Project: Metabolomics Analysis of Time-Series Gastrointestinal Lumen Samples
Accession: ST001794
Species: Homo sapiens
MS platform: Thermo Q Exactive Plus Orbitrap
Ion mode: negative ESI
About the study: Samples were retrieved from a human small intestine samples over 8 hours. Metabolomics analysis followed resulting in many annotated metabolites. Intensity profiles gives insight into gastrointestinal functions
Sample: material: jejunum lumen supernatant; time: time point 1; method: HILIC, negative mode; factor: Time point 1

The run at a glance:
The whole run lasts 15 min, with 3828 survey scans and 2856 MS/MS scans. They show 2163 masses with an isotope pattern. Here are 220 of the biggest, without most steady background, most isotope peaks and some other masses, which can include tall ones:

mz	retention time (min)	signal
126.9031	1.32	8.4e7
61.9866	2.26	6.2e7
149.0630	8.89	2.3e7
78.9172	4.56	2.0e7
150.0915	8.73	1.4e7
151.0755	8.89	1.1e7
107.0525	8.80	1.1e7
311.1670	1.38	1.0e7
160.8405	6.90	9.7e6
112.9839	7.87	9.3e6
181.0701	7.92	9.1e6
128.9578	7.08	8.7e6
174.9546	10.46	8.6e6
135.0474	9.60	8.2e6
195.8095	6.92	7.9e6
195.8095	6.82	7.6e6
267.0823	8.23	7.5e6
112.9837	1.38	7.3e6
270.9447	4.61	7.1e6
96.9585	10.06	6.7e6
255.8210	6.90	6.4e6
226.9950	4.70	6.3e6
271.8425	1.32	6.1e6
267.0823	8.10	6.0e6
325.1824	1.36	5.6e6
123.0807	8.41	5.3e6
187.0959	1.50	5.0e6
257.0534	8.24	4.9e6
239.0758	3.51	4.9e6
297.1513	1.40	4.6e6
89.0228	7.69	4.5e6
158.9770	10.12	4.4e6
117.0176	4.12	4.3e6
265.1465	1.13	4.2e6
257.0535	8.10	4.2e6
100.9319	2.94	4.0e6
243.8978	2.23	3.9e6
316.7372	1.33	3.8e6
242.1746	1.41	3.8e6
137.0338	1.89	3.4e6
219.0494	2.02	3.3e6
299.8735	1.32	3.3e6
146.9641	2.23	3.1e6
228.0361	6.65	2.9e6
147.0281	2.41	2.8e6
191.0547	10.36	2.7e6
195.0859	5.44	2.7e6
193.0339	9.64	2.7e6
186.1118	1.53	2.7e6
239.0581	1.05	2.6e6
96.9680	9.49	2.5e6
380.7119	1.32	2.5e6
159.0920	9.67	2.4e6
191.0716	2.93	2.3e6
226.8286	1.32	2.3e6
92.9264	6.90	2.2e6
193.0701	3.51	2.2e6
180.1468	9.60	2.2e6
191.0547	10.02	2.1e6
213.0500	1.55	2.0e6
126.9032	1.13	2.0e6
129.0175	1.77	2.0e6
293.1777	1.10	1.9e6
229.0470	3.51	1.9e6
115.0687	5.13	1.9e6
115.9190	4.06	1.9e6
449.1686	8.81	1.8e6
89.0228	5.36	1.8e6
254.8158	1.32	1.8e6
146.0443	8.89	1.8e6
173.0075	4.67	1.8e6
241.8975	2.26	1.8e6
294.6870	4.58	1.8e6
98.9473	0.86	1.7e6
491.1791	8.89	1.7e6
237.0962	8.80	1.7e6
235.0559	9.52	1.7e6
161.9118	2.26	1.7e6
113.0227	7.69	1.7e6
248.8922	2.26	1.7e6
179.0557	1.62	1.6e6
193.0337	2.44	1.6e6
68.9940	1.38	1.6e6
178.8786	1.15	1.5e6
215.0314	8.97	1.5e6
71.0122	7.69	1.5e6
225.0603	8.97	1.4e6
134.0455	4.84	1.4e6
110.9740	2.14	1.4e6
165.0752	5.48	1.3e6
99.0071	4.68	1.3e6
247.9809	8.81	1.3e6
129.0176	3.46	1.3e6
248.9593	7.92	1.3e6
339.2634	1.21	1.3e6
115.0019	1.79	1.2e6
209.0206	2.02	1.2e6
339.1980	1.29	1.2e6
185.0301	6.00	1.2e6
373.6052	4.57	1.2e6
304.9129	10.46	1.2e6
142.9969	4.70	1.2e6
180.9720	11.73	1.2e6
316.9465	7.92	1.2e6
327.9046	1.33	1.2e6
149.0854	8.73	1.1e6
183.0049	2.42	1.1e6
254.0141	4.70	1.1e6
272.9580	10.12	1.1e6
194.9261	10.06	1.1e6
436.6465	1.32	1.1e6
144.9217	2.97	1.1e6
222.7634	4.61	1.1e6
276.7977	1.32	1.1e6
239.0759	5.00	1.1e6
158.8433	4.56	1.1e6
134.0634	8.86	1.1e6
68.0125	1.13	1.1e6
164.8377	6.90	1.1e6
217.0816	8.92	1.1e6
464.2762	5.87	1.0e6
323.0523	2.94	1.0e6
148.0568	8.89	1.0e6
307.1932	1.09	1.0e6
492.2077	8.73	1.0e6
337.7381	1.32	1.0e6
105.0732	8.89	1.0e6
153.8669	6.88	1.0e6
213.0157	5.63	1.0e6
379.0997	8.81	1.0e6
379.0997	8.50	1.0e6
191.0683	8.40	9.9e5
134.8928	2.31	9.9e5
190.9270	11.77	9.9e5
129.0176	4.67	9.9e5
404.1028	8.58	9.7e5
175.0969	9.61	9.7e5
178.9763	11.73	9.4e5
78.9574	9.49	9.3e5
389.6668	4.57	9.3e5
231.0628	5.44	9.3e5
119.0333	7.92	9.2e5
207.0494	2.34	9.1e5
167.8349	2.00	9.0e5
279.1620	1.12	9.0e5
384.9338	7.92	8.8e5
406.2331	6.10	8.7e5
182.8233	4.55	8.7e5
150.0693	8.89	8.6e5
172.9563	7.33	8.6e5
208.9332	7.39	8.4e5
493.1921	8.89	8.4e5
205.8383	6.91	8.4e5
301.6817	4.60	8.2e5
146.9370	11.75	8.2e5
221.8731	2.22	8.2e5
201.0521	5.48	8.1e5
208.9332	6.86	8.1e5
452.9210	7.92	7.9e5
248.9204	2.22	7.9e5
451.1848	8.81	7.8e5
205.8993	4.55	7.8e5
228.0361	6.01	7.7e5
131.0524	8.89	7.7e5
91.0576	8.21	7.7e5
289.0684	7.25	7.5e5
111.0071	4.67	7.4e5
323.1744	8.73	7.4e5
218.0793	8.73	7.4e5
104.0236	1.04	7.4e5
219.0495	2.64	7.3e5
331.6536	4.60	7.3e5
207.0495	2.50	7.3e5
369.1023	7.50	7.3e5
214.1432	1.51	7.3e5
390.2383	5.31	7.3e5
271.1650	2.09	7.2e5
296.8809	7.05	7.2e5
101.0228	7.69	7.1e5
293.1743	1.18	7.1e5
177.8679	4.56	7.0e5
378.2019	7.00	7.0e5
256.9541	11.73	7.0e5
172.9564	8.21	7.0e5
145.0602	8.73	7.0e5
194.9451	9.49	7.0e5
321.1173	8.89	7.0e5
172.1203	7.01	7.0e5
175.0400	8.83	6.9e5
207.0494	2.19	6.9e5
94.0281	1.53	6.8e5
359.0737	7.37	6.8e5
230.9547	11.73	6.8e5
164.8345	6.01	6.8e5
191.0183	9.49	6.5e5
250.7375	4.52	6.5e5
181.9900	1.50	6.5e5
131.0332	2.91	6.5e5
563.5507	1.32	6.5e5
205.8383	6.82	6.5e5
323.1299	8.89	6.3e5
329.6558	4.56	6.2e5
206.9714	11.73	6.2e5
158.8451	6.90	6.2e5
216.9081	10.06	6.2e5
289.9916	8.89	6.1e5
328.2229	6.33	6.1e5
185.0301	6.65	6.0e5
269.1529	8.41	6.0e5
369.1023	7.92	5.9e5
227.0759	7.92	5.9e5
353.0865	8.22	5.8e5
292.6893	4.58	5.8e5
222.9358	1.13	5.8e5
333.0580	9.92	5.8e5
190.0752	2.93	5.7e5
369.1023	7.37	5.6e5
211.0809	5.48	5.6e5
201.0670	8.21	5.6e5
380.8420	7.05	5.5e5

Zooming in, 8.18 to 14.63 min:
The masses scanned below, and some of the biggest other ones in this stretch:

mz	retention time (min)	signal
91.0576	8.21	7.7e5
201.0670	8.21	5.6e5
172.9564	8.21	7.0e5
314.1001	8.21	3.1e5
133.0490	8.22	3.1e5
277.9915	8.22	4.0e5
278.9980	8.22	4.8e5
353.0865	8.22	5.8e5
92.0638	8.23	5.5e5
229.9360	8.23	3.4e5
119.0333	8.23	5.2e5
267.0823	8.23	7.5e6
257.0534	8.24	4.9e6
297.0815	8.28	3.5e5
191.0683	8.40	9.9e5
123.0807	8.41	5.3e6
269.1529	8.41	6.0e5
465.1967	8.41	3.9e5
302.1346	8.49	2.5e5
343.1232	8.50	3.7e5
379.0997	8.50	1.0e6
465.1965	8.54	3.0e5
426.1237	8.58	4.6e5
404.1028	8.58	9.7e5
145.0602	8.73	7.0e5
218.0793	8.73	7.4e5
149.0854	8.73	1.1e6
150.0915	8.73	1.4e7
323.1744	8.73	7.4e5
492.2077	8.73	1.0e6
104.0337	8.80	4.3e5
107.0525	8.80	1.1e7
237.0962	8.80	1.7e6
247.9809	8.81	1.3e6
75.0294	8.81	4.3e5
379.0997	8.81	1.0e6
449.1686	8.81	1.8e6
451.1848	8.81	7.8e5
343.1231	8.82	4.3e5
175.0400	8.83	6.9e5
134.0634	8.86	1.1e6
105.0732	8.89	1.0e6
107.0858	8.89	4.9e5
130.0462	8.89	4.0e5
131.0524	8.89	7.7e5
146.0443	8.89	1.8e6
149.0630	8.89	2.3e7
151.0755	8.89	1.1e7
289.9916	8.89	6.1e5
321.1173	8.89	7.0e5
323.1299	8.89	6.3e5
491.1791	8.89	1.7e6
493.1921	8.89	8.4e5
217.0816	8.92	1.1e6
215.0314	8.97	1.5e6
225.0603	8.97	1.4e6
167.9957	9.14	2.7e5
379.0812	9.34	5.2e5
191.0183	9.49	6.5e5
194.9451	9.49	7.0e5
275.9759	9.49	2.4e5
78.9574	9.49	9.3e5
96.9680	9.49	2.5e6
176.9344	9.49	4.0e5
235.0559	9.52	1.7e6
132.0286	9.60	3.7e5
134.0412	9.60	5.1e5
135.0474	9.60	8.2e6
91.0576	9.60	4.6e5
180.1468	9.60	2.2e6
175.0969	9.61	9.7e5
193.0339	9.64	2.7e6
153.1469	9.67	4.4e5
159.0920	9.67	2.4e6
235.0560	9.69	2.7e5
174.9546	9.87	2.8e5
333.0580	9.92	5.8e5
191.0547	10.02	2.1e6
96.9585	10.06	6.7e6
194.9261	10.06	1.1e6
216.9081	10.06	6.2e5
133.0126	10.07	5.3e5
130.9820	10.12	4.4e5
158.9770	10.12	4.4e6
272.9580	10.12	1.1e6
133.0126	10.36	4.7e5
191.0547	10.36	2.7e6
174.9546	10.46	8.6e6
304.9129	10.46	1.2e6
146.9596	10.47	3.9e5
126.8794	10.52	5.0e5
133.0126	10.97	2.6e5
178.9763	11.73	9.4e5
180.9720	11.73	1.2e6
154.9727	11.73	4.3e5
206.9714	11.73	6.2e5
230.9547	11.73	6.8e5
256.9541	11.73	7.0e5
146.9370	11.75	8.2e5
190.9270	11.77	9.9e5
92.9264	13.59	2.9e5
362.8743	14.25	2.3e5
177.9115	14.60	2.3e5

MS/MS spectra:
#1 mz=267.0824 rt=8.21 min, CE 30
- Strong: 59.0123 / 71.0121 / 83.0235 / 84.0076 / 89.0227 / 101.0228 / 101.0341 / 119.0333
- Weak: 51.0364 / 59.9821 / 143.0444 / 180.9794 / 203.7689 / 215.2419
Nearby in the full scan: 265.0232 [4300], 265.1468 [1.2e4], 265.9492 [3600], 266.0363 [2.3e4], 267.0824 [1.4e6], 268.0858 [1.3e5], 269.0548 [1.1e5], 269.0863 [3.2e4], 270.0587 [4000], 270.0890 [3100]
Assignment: Tentatively 2-(carbamoylamino)-2-deoxy-galactopyranose, NC(=O)NC1C(O)OC(CO)C(O)C1O or a related isomer (C7H14N2O6, [M+HCOO]-). (p = 0.51). Class: Organooxygen compounds.
Assigned peaks: 119.0333: C4H7O4- | 101.0341: C3H5N2O2- | 101.0228: C4H5O3- | 89.0227: C3H5O3- | 84.0076: C3H2NO2- | 83.0235: C3H3N2O- | 71.0121: C3H3O2- | 59.0123: C2H3O2-
Structure candidates for C7H14N2O6 [M+HCOO]-, most likely first: 2-(carbamoylamino)-2-deoxy-galactopyranose, NC(=O)NC1C(O)OC(CO)C(O)C1O, p=0.25 | Antibiotic SF 1933, NC(=O)NC(C=O)C(O)C(O)C(O)CO, p=0.14 | NC(=O)NC1OC(CO)C(O)C(O)C1O, p=0.07 | NC(=O)C1(O)OC(CO)C(O)C(O)C1N, p=0.05 | other, p=0.49

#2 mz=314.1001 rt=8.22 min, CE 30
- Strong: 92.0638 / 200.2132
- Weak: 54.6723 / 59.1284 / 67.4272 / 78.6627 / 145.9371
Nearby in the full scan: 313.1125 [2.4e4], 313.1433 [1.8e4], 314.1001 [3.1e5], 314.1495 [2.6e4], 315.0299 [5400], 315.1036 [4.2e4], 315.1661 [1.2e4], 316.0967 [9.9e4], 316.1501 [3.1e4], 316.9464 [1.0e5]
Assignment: The ion is C12H16N3O7-. A better scan would help confirm this.

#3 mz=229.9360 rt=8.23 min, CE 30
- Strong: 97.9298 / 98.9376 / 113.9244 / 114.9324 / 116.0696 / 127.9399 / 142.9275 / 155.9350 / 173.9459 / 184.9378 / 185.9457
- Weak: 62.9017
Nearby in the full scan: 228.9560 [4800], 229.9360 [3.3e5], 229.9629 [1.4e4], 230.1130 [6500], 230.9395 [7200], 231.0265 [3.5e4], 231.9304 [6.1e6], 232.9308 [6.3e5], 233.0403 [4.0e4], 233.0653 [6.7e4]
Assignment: Reads as inorganic or metal-containing ion. (p = 0.80)

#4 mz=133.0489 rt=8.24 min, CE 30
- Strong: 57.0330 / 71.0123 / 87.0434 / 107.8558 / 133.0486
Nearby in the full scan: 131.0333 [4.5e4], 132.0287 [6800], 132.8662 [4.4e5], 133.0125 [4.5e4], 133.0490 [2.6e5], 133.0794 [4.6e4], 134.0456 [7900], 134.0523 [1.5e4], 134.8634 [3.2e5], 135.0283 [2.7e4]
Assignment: The ion is C5H9O4-. (p = 0.92).
Assigned peaks: 133.0486: precursor | 87.0434: C4H7O2- loss of CH2O2 | 71.0123: C3H3O2- loss of C2H6O2 | 57.0330: C3H5O- loss of C2H4O3

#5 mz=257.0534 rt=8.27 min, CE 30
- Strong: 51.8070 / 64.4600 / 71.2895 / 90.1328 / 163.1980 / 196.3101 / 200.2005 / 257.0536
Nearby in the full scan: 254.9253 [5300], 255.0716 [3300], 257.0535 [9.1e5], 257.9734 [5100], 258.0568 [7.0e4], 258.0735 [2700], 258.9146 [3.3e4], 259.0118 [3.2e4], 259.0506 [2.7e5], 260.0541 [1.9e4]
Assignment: Appears at about the same time as scan 1, and together they fit one molecule, C7H14N2O6, as [M+HCOO]- there and [M+Cl]- here. The ion is then C7H14ClN2O6-.

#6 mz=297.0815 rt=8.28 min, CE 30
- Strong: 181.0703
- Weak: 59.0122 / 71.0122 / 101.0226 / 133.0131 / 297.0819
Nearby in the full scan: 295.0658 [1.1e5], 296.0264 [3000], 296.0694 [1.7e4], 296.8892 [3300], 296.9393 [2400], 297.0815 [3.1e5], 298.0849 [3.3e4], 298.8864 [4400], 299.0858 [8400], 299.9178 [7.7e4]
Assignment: The ion is C10H17O10-. (p = 1.00).
Assigned peaks: 297.0819: precursor | 181.0703: C6H13O6- | 71.0122: C3H3O2-

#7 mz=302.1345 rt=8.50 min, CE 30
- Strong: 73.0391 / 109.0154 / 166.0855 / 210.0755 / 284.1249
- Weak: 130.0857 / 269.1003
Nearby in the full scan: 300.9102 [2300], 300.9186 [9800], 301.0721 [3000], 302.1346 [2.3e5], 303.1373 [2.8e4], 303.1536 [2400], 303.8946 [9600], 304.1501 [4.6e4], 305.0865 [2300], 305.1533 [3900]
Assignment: C12H20N3O6-; most likely C12H21N3O6 as [M-H]-. No structure assigned. (p = 0.97).
Assigned peaks: 210.0755: C10H12NO4- loss of C2H8N2O2 | 166.0855: C9H12NO2- | 130.0857: C6H12NO2- | 109.0154: C5H3NO2-• | 73.0391: C2H5N2O-
Structure candidates for C12H21N3O6 [M-H]-, most likely first: Gly-Asp-Ile, CCC(C)C(NC(=O)C(CC(=O)O)NC(=O)CN)C(=O)O, p=0.16 | Gly-Asp-Leu, CC(C)CC(NC(=O)C(CC(=O)O)NC(=O)CN)C(=O)O, p=0.11 | other, p=0.73

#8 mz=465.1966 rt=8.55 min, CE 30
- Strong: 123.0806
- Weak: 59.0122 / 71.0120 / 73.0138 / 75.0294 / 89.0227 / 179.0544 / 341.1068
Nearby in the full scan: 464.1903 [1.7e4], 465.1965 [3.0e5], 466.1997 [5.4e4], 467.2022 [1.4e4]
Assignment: Best ion formula, uncertain: C20H33O12-. A better scan would help confirm this. (p = 0.86).
Assigned peaks: 341.1068: C12H21O11- | 123.0806: C8H11O-

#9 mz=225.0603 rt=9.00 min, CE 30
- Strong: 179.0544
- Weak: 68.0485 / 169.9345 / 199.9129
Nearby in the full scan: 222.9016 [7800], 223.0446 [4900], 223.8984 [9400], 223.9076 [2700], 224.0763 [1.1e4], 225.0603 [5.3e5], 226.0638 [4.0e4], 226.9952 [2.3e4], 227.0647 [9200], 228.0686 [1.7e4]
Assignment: The ion is C7H13O8-. (p = 1.00).
Assigned peaks: 179.0544: C6H11O6- loss of CH2O2

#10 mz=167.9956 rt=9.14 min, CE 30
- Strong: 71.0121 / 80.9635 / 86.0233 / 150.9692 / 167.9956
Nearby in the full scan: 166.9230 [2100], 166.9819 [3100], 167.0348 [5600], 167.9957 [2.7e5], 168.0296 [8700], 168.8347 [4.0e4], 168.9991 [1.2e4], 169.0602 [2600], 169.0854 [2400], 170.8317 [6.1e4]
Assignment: The ion is C3H6NO5S-. (p = 1.00). Class: Carboxylic acids and derivatives.
Assigned peaks: 167.9956: precursor | 150.9692: C3H3O5S- loss of NH3 | 86.0233: C3H4NO2- loss of H2O3S | 80.9635: HO3S- loss of C3H5NO2 | 71.0121: C3H3O2- loss of H3NO3S

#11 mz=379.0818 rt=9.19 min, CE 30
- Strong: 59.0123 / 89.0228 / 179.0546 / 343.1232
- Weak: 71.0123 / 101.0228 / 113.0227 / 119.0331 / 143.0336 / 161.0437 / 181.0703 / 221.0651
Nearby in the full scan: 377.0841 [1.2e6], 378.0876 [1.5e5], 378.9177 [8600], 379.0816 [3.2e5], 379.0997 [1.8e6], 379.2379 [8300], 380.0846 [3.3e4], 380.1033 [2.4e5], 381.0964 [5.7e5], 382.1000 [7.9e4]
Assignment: No confident match or formula. The spectrum may be mixed.

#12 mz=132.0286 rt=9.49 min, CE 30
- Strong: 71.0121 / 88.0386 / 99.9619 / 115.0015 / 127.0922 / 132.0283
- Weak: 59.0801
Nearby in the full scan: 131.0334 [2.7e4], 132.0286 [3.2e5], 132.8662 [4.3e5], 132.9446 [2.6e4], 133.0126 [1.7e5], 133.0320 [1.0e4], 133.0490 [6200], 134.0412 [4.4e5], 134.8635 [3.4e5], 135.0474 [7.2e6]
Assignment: C4H7NO4, seen as [M-H]-; assigned to Aspartic acid, NC(CC(=O)O)C(=O)O. (p = 0.94). Class: Carboxylic acids and derivatives.
Assigned peaks: 132.0283: precursor | 115.0015: C4H3O4- loss of NH3 | 88.0386: C3H6NO2- loss of CO2 | 71.0121: C3H3O2- loss of CH3NO2
Structure candidates for C4H7NO4 [M-H]-, most likely first: Aspartic acid, NC(CC(=O)O)C(=O)O, p=0.94 | other, p=0.06

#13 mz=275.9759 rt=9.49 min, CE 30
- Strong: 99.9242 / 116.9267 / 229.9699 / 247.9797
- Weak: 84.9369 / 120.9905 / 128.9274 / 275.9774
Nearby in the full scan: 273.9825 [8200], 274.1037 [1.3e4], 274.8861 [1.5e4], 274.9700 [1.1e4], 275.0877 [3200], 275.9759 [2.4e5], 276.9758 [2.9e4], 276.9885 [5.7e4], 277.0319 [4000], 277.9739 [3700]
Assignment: Reads as inorganic or metal-containing ion. (p = 0.65)

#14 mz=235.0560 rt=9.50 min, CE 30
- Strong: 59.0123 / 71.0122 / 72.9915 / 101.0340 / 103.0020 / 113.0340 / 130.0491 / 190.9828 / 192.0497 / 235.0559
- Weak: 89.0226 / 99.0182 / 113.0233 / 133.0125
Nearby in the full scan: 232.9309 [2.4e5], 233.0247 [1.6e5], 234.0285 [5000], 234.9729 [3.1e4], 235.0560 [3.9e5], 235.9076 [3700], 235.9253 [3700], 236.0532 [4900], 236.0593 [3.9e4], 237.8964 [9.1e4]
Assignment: C7H11N2O7-; most likely C7H12N2O7 as [M-H]-. No structure assigned. (p = 0.98).
Assigned peaks: 235.0559: precursor | 192.0497: C6H10NO6- loss of HNCO | 133.0125: C4H5O5- | 130.0491: C5H8NO3- | 113.0340: C4H5N2O2- | 113.0233: C5H5O3- | 103.0020: C3H3O4- | 101.0340: C3H5N2O2- | 89.0226: C3H5O3- | 72.9915: C2HO3- | 71.0122: C3H3O2- | 59.0123: C2H3O2-
Structure candidates for C7H12N2O7 [M-H]-, most likely first: NC(=O)NC(C=O)C(O)C(O)C(O)C(=O)O (in silico), p=0.15 | other, p=0.85

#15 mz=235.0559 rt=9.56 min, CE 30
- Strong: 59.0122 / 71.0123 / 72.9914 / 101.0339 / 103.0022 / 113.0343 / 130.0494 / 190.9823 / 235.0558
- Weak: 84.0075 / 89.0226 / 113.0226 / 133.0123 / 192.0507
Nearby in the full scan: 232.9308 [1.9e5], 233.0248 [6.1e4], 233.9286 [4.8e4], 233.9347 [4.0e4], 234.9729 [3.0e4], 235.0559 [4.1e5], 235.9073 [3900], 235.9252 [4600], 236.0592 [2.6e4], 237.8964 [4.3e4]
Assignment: C7H11N2O7-; most likely C7H12N2O7 as [M-H]-. No structure assigned. (p = 0.98).
Assigned peaks: 235.0558: precursor | 133.0123: C4H5O5- | 130.0494: C5H8NO3- | 113.0343: C4H5N2O2- | 113.0226: C5H5O3- | 103.0022: C3H3O4- | 101.0339: C3H5N2O2- | 89.0226: C3H5O3- | 84.0075: C3H2NO2- | 72.9914: C2HO3- | 71.0123: C3H3O2- | 59.0122: C2H3O2-
Structure candidates for C7H12N2O7 [M-H]-, most likely first: NC(=O)NC(C=O)C(O)C(O)C(O)C(=O)O (in silico), p=0.15 | other, p=0.85

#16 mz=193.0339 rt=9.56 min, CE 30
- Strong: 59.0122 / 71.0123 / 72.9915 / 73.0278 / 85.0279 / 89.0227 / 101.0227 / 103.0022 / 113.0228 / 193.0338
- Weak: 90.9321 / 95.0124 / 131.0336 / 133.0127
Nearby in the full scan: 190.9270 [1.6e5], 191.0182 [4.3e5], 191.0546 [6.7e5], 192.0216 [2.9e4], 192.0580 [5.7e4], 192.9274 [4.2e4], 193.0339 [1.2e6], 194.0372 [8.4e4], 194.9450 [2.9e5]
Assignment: The ion is C6H9O7-. (p = 1.00). Class: Organooxygen compounds.
Assigned peaks: 193.0338: precursor | 133.0127: C4H5O5- loss of C2H4O2 | 131.0336: C5H7O4- loss of CH2O3 | 113.0228: C5H5O3- loss of CH4O4 | 103.0022: C3H3O4- loss of C3H6O3 | 101.0227: C4H5O3- loss of C2H4O4 | 95.0124: C5H3O2- | 89.0227: C3H5O3- | 85.0279: C4H5O2- | 73.0278: C3H5O2- | 72.9915: C2HO3- | 71.0123: C3H3O2- | 59.0122: C2H3O2-

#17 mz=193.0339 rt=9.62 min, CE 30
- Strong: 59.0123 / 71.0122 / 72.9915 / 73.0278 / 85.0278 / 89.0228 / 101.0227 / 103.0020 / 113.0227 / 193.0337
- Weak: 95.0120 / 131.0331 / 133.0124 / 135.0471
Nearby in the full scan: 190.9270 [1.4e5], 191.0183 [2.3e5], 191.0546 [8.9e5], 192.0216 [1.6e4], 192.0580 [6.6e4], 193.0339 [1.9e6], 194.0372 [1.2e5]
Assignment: The ion is C6H9O7-. (p = 1.00).
Assigned peaks: 193.0337: precursor | 133.0124: C4H5O5- loss of C2H4O2 | 131.0331: C5H7O4- loss of CH2O3 | 113.0227: C5H5O3- loss of CH4O4 | 103.0020: C3H3O4- loss of C3H6O3 | 101.0227: C4H5O3- loss of C2H4O4 | 95.0120: C5H3O2- | 89.0228: C3H5O3- | 85.0278: C4H5O2- | 73.0278: C3H5O2- | 72.9915: C2HO3- | 71.0122: C3H3O2- | 59.0123: C2H3O2-

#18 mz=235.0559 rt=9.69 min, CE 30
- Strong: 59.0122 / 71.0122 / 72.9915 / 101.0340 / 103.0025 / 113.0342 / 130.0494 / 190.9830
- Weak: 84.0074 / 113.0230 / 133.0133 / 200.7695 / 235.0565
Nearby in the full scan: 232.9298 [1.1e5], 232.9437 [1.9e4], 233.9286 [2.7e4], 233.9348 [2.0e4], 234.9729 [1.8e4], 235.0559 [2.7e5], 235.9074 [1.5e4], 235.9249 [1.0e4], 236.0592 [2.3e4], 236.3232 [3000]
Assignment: C7H11N2O7-; most likely C7H12N2O7 as [M-H]-. No structure assigned. (p = 0.98).
Assigned peaks: 235.0565: precursor | 133.0133: C4H5O5- | 130.0494: C5H8NO3- | 113.0342: C4H5N2O2- | 113.0230: C5H5O3- | 103.0025: C3H3O4- | 101.0340: C3H5N2O2- | 84.0074: C3H2NO2- | 72.9915: C2HO3- | 71.0122: C3H3O2- | 59.0122: C2H3O2-
Structure candidates for C7H12N2O7 [M-H]-, most likely first: NC(=O)NC(C=O)C(O)C(O)C(O)C(=O)O (in silico), p=0.15 | other, p=0.85

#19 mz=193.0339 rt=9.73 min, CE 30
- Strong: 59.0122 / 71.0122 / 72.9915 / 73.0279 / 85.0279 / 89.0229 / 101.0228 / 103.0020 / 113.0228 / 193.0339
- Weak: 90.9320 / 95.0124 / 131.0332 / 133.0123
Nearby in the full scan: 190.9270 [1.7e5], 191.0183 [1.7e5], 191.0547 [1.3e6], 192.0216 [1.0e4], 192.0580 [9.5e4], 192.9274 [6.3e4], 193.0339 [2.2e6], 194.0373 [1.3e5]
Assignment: The ion is C6H9O7-. (p = 1.00).
Assigned peaks: 193.0339: precursor | 133.0123: C4H5O5- loss of C2H4O2 | 131.0332: C5H7O4- loss of CH2O3 | 113.0228: C5H5O3- loss of CH4O4 | 103.0020: C3H3O4- loss of C3H6O3 | 101.0228: C4H5O3- loss of C2H4O4 | 95.0124: C5H3O2- | 89.0229: C3H5O3- | 85.0279: C4H5O2- | 73.0279: C3H5O2- | 72.9915: C2HO3- | 71.0122: C3H3O2- | 59.0122: C2H3O2-

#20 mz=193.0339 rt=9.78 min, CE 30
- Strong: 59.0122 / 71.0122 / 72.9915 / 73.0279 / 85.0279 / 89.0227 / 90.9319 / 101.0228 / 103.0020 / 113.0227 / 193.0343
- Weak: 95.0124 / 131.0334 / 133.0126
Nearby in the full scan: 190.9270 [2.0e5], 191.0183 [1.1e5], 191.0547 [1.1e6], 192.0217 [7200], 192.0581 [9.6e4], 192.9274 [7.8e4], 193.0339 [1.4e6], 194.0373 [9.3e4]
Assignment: The ion is C6H9O7-. (p = 1.00).
Assigned peaks: 193.0343: precursor | 133.0126: C4H5O5- loss of C2H4O2 | 131.0334: C5H7O4- loss of CH2O3 | 113.0227: C5H5O3- loss of CH4O4 | 103.0020: C3H3O4- loss of C3H6O3 | 101.0228: C4H5O3- loss of C2H4O4 | 95.0124: C5H3O2- | 89.0227: C3H5O3- | 85.0279: C4H5O2- | 73.0279: C3H5O2- | 72.9915: C2HO3- | 71.0122: C3H3O2- | 59.0122: C2H3O2-

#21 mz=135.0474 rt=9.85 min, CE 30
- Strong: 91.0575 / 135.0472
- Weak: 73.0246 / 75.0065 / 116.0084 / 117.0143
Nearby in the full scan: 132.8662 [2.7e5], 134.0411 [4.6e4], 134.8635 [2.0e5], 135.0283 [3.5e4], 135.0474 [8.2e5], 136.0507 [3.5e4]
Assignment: Precursor loses CO2 to 91.0575. Ranked ion formulas (unconfirmed): C5H11O2S- 0.20.

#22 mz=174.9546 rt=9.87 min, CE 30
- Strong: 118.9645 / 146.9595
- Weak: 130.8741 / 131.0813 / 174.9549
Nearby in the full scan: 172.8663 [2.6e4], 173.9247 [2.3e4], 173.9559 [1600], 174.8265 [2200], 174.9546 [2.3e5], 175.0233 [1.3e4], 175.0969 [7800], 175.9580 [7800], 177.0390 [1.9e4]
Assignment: Reads as calcium adduct ion (CaC3H3O6-). (p = 0.89)

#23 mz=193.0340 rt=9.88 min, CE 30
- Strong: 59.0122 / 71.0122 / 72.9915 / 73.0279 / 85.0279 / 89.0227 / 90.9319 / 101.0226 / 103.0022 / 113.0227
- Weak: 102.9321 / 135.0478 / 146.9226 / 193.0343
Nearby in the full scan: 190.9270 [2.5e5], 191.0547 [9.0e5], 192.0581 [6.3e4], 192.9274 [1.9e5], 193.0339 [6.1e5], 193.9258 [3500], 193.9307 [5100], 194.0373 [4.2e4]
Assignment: The ion is C6H9O7-. (p = 1.00).
Assigned peaks: 193.0343: precursor | 113.0227: C5H5O3- loss of CH4O4 | 103.0022: C3H3O4- loss of C3H6O3 | 101.0226: C4H5O3- loss of C2H4O4 | 89.0227: C3H5O3- | 85.0279: C4H5O2- | 73.0279: C3H5O2- | 72.9915: C2HO3- | 71.0122: C3H3O2- | 59.0122: C2H3O2-

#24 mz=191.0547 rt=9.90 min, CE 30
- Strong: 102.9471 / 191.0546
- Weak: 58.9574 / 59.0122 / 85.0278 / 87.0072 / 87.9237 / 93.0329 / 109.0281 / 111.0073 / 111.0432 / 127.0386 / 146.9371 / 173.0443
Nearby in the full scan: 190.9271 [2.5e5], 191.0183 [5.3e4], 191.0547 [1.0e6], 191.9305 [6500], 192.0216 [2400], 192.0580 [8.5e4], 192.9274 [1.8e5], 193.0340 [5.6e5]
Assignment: The ion is C7H11O6-.

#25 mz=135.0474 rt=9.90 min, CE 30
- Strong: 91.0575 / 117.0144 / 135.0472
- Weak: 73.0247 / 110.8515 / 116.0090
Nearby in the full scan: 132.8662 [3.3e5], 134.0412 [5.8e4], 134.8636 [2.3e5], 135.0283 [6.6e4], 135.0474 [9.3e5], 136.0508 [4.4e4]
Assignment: Precursor loses CO2 to 91.0575. Ranked ion formulas (unconfirmed): C5H11O2S- 0.21.

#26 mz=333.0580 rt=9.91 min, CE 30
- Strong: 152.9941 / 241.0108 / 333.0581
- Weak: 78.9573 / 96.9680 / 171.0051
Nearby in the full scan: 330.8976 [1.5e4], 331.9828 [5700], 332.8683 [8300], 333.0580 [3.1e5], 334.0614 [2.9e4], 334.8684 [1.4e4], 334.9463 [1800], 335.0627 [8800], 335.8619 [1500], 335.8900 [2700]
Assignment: C9H18O11P-; most likely C9H19O11P as [M-H]-. No structure assigned. (p = 1.00). Class: Glycerophospholipids.
Assigned peaks: 333.0581: precursor | 241.0108: C6H10O8P- loss of C3H8O3 | 171.0051: C3H8O6P- | 152.9941: C3H6O5P- | 78.9573: O3P-
Structure candidates for C9H19O11P [M-H]-, most likely first: Glycerylphosphoinositol, O=P(O)(OCC(O)CO)OC1C(O)C(O)C(O)C(O)C1O, p=0.49 | O=P(O)(OCC(O)CO)OC1OC(CO)C(O)C(O)C1O, p=0.07 | O=P(O)(OC(CO)CO)OC1C(O)C(O)C(O)C(O)C1O (in silico), p=0.03 | other, p=0.41

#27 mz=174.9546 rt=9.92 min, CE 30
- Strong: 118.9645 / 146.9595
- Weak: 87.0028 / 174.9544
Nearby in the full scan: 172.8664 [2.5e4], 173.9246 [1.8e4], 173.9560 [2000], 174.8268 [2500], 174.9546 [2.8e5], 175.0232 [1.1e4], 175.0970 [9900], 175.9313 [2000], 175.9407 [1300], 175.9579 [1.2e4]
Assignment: Reads as inorganic or metal-containing ion. A better scan would help confirm this. (p = 0.78)

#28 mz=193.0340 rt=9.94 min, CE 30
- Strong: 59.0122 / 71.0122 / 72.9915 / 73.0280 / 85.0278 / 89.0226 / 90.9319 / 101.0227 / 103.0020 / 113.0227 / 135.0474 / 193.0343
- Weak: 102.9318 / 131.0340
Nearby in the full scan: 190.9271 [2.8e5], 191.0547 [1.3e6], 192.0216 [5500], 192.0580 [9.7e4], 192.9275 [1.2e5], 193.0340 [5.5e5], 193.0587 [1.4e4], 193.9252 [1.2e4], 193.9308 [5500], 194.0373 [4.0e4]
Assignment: The ion is C6H9O7-. (p = 1.00).
Assigned peaks: 193.0343: precursor | 131.0340: C5H7O4- loss of CH2O3 | 113.0227: C5H5O3- loss of CH4O4 | 103.0020: C3H3O4- loss of C3H6O3 | 101.0227: C4H5O3- loss of C2H4O4 | 89.0226: C3H5O3- | 85.0278: C4H5O2- | 73.0280: C3H5O2- | 72.9915: C2HO3- | 71.0122: C3H3O2- | 59.0122: C2H3O2-

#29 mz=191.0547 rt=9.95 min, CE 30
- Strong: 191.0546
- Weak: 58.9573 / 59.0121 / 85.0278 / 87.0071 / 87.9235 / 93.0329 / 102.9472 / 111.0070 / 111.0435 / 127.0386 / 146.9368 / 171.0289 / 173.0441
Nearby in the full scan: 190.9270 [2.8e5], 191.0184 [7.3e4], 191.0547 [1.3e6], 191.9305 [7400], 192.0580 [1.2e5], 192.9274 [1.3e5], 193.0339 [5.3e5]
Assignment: The ion is C7H11O6-.

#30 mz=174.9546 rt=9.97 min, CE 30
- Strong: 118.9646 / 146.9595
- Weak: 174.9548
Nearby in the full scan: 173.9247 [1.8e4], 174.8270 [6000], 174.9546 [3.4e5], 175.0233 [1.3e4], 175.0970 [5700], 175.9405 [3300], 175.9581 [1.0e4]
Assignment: Reads as inorganic or metal-containing ion. A better scan would help confirm this. (p = 0.77)

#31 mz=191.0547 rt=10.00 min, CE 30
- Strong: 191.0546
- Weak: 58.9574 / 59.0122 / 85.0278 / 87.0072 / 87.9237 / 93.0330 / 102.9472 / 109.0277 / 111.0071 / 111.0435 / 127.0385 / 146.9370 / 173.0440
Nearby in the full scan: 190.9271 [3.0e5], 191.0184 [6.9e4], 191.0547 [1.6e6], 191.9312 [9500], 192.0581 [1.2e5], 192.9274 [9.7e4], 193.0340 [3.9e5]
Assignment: The ion is C7H11O6-. (p = 1.00).
Assigned peaks: 191.0546: precursor | 173.0440: C7H9O5- loss of H2O | 127.0385: C6H7O3- loss of CH2O2 + H2O | 111.0435: C6H7O2- loss of CH4O4 | 111.0071: C5H3O3- | 109.0277: C6H5O2- | 93.0330: C6H5O- | 87.0072: C3H3O3- | 85.0278: C4H5O2- | 59.0122: C2H3O2-

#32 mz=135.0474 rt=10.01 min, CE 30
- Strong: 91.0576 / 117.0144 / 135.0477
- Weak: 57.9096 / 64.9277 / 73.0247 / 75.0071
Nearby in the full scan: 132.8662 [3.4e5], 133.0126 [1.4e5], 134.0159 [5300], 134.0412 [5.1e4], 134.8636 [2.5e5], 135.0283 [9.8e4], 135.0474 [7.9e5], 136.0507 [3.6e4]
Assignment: Precursor loses CO2 to 91.0576. Ranked ion formulas (unconfirmed): C5H11O2S- 0.11.

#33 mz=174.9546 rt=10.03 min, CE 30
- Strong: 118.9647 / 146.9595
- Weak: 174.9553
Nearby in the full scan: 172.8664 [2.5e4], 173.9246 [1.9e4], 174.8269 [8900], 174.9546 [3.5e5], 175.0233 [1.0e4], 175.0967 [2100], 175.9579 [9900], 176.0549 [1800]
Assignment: Reads as inorganic or metal-containing ion. A better scan would help confirm this. (p = 0.78)

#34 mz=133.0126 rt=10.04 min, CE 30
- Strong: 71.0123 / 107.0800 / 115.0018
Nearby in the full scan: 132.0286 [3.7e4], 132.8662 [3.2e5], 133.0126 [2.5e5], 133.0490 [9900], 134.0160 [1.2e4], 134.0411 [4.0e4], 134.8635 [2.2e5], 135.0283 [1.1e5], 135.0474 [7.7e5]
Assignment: Best ion formula, uncertain: C4H5O5-. (p = 0.82) The spectrum may be mixed.
Assigned peaks: 115.0018: C4H3O4- loss of H2O | 71.0123: C3H3O2- loss of CH2O3

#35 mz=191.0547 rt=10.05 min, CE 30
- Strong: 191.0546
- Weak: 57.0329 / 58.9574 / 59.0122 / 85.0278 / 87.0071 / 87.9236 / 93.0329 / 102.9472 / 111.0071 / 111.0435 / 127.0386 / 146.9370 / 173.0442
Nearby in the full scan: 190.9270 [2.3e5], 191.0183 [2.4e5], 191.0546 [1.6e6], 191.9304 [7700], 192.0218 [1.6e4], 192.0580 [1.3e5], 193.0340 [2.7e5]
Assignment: The ion is C7H11O6-. (p = 1.00). Class: Organooxygen compounds.
Assigned peaks: 191.0546: precursor | 173.0442: C7H9O5- loss of H2O | 127.0386: C6H7O3- loss of CH2O2 + H2O | 111.0435: C6H7O2- loss of CH4O4 | 111.0071: C5H3O3- | 93.0329: C6H5O- | 87.0071: C3H3O3- | 85.0278: C4H5O2- | 57.0329: C3H5O-

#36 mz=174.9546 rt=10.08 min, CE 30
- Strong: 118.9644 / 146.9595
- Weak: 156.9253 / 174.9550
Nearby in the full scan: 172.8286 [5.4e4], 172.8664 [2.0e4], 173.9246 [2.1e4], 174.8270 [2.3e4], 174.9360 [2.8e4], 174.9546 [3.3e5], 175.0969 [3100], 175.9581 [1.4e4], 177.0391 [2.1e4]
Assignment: Reads as inorganic or metal-containing ion. (p = 0.80)

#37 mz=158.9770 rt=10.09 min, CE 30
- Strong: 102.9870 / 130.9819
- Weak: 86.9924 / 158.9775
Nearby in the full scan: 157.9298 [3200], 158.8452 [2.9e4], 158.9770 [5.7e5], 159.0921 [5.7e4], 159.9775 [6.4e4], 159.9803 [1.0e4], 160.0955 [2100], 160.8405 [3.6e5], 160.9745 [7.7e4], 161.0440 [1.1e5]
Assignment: Reads as magnesium adduct ion (MgC3H3O6-). (p = 0.86)

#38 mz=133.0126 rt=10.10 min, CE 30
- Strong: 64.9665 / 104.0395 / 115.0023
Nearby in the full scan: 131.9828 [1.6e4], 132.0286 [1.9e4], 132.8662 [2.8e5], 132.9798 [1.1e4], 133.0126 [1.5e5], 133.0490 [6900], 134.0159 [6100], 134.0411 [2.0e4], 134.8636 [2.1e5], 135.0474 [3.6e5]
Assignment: The ion is C4H5O5-. A better scan would help confirm this. The spectrum may be mixed.

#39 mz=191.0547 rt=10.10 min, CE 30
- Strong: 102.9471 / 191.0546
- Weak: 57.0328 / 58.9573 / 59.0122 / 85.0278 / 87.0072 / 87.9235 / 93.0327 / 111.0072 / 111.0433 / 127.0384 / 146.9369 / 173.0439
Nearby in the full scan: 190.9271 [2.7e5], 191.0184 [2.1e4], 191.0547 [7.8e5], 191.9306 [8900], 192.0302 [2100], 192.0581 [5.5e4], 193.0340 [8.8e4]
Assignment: The ion is C7H11O6-.

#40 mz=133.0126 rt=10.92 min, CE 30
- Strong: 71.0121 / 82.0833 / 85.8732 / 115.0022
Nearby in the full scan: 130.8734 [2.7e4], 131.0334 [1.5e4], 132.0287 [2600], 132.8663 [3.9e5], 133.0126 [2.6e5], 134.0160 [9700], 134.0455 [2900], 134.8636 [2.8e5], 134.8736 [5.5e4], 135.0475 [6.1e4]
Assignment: The ion is C4H5O5-. (p = 0.92).
Assigned peaks: 115.0022: C4H3O4- loss of H2O | 71.0121: C3H3O2- loss of CH2O3

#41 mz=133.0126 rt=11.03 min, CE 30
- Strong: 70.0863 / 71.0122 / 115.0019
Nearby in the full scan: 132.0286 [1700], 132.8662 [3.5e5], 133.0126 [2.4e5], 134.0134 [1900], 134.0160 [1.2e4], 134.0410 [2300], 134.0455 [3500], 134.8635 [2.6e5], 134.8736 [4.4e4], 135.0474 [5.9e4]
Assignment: The ion is C4H5O5-. (p = 0.92).
Assigned peaks: 115.0019: C4H3O4- loss of H2O | 71.0122: C3H3O2- loss of CH2O3

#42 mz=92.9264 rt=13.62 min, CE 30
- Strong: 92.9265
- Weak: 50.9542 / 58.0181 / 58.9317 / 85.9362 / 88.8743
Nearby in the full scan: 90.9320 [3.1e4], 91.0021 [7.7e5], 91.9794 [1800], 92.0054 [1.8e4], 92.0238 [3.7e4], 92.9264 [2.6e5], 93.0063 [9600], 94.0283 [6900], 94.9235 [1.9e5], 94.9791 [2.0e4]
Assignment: Reads as inorganic or metal-containing ion. (p = 0.65)

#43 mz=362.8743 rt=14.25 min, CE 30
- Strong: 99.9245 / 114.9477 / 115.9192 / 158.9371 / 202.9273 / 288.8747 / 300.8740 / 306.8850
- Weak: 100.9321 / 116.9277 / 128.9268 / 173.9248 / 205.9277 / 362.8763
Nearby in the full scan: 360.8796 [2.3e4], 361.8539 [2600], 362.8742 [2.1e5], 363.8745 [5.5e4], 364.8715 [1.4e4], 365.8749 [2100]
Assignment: Reads as inorganic or metal-containing ion. (p = 0.80)

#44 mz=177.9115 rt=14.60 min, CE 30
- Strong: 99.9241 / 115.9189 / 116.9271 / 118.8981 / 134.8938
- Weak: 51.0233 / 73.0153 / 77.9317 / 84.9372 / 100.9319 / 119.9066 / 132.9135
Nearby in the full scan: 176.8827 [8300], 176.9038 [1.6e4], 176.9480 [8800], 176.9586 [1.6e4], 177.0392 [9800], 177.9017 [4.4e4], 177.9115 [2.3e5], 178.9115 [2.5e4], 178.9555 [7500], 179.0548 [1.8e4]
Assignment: Reads as inorganic or metal-containing ion. (p = 0.80)

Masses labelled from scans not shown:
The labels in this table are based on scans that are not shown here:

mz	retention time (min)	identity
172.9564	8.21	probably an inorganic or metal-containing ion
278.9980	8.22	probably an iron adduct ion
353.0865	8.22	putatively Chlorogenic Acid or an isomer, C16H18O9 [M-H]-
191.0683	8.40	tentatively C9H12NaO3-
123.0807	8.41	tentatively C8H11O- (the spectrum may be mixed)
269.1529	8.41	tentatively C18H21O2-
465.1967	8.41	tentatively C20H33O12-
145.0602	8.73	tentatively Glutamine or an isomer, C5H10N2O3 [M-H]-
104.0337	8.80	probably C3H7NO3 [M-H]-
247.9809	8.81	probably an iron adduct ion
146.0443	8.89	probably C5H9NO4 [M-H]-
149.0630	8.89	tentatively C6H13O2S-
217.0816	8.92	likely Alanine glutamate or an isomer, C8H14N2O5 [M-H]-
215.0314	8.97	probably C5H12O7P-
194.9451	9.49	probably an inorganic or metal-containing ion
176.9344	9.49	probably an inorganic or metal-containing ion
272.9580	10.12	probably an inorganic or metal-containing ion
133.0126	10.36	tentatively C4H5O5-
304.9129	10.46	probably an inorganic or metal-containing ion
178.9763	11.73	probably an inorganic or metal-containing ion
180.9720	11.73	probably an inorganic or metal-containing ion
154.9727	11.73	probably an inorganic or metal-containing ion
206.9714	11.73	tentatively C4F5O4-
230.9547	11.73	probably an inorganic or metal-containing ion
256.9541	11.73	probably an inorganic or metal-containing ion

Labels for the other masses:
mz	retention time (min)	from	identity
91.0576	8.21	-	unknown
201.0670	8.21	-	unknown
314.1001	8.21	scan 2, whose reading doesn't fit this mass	unknown
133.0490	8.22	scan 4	C5H9O4-
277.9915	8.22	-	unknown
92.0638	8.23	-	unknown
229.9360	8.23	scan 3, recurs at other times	probably an inorganic or metal-containing ion (perhaps background, or a peak's tail)
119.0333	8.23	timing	probably an in-source fragment of the molecule that gives 267.0823 (tentatively 2-(carbamoylamino)-2-deoxy-galactopyranose or an isomer)
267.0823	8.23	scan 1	tentatively 2-(carbamoylamino)-2-deoxy-galactopyranose or an isomer, C7H14N2O6 [M+HCOO]-
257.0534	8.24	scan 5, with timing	probably [M+Cl]- of the molecule that gives 267.0823 (tentatively 2-(carbamoylamino)-2-deoxy-galactopyranose or an isomer)
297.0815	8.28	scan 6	C10H17O10-
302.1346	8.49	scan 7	probably C12H21N3O6 [M-H]-
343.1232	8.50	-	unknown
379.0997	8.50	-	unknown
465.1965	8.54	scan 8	tentatively C20H33O12-
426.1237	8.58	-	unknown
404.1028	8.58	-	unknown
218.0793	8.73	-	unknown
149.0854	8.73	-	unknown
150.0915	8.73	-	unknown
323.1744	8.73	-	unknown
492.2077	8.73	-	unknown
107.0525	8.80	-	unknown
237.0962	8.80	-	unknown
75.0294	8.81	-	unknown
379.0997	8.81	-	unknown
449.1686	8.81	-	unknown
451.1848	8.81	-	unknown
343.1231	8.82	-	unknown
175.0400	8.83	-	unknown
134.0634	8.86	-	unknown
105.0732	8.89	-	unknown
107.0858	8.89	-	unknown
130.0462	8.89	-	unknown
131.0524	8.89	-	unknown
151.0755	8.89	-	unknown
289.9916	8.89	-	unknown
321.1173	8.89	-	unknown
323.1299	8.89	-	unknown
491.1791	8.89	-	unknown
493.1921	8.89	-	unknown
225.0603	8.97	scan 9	C7H13O8-
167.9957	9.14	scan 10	C3H6NO5S-
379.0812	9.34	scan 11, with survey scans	probably an isotope peak of 377.0841
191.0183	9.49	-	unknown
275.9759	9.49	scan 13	probably an inorganic or metal-containing ion
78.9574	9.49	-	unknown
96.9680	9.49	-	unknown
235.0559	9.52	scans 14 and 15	probably C7H12N2O7 [M-H]-
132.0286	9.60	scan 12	Aspartic acid, C4H7NO4 [M-H]-
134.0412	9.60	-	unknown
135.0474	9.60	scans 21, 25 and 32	unknown
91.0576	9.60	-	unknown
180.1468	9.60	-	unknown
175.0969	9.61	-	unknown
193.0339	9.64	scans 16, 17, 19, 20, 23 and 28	C6H9O7-
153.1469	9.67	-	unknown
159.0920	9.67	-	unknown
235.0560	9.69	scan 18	probably C7H12N2O7 [M-H]-
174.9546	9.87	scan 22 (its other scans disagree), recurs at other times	probably a calcium adduct ion (perhaps background, or a peak's tail)
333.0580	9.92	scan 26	probably C9H19O11P [M-H]-
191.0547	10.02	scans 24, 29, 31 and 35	probably C7H11O6-
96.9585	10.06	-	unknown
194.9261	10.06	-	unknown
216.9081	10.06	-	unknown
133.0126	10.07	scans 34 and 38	tentatively C4H5O5- (the spectrum may be mixed)
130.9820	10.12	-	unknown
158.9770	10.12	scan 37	probably a magnesium adduct ion
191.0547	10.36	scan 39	probably C7H11O6-
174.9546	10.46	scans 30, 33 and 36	probably an inorganic or metal-containing ion
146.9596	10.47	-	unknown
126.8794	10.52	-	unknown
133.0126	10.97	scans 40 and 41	C4H5O5-
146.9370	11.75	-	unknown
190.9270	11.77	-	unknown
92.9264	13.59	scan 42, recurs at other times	probably an inorganic or metal-containing ion (perhaps background, or a peak's tail)
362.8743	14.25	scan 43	probably an inorganic or metal-containing ion
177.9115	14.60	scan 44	probably an inorganic or metal-containing ion

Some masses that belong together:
- At 8.23 min, 3 masses probably come from one molecule, tentatively 2-(carbamoylamino)-2-deoxy-galactopyranose or an isomer (C7H14N2O6): 267.0823 [M+HCOO]-, 257.0534 [M+Cl]- and 119.0333 fragment.